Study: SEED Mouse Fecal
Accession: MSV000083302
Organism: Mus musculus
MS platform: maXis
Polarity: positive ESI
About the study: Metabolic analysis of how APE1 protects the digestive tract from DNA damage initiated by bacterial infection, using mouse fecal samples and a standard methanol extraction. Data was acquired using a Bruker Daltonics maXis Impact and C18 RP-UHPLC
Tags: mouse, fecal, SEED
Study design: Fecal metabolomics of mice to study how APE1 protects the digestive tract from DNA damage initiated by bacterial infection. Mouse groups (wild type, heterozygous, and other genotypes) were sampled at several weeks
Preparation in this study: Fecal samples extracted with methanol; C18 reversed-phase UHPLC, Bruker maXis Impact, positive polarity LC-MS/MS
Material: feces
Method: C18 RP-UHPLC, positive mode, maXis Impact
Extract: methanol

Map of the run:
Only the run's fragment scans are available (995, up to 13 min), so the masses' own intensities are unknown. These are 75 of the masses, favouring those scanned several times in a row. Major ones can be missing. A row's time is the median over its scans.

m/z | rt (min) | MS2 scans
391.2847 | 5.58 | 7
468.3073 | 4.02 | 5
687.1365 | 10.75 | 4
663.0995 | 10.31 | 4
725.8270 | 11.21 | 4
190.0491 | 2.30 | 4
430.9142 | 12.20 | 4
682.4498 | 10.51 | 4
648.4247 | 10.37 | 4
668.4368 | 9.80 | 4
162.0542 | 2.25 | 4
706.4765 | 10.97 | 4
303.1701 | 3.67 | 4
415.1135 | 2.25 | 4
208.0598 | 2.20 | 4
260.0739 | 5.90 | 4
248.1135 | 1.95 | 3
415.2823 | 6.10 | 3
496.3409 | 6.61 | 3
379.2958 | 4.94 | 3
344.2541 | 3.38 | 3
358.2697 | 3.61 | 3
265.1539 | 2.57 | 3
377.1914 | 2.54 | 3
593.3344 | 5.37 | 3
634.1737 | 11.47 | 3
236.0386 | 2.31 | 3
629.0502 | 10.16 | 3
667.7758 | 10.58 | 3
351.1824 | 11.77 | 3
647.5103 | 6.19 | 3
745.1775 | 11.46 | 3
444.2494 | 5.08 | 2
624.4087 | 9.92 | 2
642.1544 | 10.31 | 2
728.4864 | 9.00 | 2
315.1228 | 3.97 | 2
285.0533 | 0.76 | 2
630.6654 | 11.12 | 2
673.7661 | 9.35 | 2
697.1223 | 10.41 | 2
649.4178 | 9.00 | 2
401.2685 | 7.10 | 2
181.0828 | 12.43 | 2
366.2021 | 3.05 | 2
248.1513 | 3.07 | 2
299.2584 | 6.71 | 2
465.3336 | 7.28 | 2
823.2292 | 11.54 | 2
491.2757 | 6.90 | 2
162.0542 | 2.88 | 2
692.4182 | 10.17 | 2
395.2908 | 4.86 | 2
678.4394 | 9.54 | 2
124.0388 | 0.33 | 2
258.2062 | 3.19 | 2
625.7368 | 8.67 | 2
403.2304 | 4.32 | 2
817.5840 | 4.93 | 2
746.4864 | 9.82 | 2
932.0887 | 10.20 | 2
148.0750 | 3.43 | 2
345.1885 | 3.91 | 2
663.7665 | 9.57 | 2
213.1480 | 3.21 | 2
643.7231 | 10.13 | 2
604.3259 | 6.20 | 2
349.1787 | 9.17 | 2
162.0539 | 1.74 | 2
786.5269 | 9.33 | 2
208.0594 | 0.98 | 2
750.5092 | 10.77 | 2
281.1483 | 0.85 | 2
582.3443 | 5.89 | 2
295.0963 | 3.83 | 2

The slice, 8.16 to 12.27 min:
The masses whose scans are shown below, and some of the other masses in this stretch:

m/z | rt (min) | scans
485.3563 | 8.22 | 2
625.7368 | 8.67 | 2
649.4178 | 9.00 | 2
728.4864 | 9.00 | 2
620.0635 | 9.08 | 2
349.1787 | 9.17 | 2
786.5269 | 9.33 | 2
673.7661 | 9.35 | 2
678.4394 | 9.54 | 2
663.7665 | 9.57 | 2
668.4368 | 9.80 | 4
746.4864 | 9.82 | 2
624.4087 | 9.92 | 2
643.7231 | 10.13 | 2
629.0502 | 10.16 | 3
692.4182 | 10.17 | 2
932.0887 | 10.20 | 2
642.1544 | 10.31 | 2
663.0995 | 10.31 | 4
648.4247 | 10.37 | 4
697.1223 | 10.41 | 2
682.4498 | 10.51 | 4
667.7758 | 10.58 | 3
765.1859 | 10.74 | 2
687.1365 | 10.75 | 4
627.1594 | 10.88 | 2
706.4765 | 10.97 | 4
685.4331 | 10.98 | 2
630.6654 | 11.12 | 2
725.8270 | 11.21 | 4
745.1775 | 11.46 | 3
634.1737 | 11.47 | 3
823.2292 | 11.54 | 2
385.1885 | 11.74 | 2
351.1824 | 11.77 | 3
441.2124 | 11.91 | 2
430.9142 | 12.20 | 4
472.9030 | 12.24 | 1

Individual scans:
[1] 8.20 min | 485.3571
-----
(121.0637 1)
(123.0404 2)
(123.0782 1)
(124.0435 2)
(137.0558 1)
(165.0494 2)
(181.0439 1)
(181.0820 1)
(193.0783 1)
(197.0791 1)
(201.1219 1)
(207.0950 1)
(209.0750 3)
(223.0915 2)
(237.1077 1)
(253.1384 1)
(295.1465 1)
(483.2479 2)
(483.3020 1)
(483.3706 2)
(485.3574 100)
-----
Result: Tentative composition C29H50NaO4+. Another ion of the same compound would help confirm this.

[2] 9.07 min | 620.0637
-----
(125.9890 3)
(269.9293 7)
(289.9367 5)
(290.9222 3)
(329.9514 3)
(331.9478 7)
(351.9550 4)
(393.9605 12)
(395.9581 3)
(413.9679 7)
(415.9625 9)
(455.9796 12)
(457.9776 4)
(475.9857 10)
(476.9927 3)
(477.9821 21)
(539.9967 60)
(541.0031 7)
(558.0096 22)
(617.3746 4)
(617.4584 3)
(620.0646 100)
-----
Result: Likely inorganic or metal-containing ion. Confidence 0.80.

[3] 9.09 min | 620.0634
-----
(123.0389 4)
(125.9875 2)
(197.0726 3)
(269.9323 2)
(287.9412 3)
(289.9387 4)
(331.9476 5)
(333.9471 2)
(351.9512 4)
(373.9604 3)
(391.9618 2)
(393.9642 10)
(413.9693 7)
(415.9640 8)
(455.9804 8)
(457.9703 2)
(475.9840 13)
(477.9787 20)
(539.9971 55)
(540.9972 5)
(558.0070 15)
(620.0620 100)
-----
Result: Likely inorganic or metal-containing ion. Confidence 0.80.

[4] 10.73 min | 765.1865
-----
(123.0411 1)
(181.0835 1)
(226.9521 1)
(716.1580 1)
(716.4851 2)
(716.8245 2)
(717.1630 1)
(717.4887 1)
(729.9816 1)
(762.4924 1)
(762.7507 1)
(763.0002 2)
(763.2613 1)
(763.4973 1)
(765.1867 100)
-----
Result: Tentative composition C32H38NaO20+. A better scan would help confirm this.

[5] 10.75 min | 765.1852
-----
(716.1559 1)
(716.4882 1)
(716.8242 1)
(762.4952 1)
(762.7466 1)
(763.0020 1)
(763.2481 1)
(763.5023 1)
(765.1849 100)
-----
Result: Tentative composition C32H38NaO20+. A better scan would help confirm this.

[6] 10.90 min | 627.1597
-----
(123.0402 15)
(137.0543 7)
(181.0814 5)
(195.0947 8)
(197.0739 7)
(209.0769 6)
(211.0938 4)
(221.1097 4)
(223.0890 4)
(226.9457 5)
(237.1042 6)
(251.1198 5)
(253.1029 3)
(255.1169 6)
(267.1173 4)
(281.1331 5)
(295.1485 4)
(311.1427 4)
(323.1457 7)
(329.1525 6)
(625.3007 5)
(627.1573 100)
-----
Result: Tentative composition C27H31O17+. This spectrum alone may not be enough to confirm it.

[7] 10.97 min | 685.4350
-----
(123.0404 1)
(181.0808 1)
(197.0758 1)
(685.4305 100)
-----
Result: Ion formula C42H63NaO4P+; adduct and structure open. Another ion of the same compound would help confirm this.

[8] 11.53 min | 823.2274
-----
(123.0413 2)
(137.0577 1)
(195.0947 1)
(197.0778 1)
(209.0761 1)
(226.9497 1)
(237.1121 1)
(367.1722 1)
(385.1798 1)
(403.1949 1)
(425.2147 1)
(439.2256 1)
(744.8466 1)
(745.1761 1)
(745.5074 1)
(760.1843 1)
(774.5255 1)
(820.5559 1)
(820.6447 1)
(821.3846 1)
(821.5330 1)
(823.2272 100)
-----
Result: Tentative composition C35H44NaO21+. Confidence 0.52.
Peak assignments:
- 137.0577 C6H10NaO2+
- 197.0778 C8H14NaO4+
- 237.1121 C13H17O4+
- 745.1761 C29H38NaO21+ loss of C6H6
- 823.2272 C35H44NaO21+ (precursor)

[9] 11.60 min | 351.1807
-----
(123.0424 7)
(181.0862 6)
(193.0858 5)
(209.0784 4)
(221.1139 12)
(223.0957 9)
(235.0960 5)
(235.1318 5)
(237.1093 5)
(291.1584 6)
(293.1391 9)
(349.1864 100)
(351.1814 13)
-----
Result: Tentative composition C17H28NaO6+. This spectrum alone may not be enough to confirm it. Some main peaks are unassigned, so the spectrum may be mixed.

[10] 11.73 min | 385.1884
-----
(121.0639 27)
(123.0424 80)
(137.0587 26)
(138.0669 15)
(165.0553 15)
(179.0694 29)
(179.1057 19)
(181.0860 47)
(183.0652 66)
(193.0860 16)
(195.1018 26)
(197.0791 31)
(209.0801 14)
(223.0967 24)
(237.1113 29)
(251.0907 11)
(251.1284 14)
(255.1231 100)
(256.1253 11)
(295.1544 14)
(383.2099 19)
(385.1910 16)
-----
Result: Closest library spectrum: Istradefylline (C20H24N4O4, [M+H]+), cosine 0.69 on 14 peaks; too weak to name it.

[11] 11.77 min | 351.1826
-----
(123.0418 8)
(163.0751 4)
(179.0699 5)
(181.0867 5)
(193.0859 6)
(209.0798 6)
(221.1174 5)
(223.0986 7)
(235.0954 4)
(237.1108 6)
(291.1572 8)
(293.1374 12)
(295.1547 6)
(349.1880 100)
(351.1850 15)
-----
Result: Probably not a sample metabolite as such: calcium adduct ion, CaC18H31O4+. Confidence 0.53.

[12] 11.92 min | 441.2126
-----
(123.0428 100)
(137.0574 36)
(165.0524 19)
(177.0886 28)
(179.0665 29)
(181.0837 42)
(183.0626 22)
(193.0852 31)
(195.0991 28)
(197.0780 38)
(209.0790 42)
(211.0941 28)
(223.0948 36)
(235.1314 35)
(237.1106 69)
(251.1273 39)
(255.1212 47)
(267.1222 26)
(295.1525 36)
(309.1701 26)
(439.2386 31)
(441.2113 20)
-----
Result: Losses from the precursor: C5H8O4 to 309.1701, C6H10O4 to 295.1525. Tentative formulas, best first: C23H29N4O5+, score 0.11.

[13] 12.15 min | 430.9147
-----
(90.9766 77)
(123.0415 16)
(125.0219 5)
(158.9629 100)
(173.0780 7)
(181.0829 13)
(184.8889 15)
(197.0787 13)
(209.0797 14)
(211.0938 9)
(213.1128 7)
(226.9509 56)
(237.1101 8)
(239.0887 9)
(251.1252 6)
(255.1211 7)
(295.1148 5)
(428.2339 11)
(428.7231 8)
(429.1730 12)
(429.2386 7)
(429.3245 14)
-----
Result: Likely salt cluster ion. Confidence 0.80.

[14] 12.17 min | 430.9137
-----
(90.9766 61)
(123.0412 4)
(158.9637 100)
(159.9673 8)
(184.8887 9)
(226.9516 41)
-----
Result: Likely salt cluster ion. Confidence 0.80.

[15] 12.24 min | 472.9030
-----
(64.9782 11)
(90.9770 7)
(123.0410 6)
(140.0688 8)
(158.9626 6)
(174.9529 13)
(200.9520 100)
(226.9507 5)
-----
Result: Likely inorganic or metal-containing ion. Confidence 0.80.

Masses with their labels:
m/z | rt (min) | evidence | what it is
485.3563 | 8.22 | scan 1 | tentatively C29H50NaO4+
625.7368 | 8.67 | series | probably an ethoxylated polymer, one of a series 44.026 Da apart in neutral mass
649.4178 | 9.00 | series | probably an ethoxylated polymer, one of a series 44.026 Da apart in neutral mass
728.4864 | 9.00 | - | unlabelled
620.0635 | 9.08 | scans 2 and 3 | probably an inorganic or metal-containing ion, in a PEG-type series, so probably a contaminant
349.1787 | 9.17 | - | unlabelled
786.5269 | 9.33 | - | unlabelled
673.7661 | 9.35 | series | probably an ethoxylated polymer, one of a series 44.026 Da apart in neutral mass
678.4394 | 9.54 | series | probably an ethoxylated polymer, one of a series 44.026 Da apart in neutral mass
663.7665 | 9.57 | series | probably an ethoxylated polymer, one of a series 44.026 Da apart in neutral mass
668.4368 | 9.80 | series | probably an ethoxylated polymer, one of a series 44.026 Da apart in neutral mass
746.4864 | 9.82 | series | probably an ethoxylated polymer, one of a series 44.026 Da apart in neutral mass
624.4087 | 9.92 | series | probably an ethoxylated polymer, one of a series 44.026 Da apart in neutral mass
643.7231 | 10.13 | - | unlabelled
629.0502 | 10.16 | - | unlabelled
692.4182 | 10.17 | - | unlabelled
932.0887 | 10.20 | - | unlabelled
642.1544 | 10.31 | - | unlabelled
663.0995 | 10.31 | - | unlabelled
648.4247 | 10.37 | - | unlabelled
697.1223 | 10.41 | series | probably an ethoxylated polymer, one of a series 44.026 Da apart in neutral mass
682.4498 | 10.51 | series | probably an ethoxylated polymer, one of a series 44.026 Da apart in neutral mass
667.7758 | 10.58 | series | probably an ethoxylated polymer, one of a series 44.026 Da apart in neutral mass
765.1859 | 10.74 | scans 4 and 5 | tentatively C32H38NaO20+, in a PEG-type series, so probably a contaminant
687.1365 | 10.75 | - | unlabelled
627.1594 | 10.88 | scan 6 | tentatively C27H31O17+
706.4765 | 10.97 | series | probably an ethoxylated polymer, one of a series 44.026 Da apart in neutral mass
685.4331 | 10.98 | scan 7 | probably C42H63NaO4P+
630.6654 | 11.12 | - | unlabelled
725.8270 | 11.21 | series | probably an ethoxylated polymer, one of a series 44.026 Da apart in neutral mass
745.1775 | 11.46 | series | probably an ethoxylated polymer, one of a series 44.026 Da apart in neutral mass
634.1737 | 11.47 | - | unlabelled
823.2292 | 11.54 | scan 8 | tentatively C35H44NaO21+
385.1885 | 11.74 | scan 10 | unlabelled
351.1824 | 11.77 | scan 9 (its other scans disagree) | tentatively C17H28NaO6+ (the spectrum may be mixed)
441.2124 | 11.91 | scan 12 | unlabelled
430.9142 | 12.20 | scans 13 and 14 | probably a salt cluster ion
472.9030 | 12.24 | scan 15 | probably an inorganic or metal-containing ion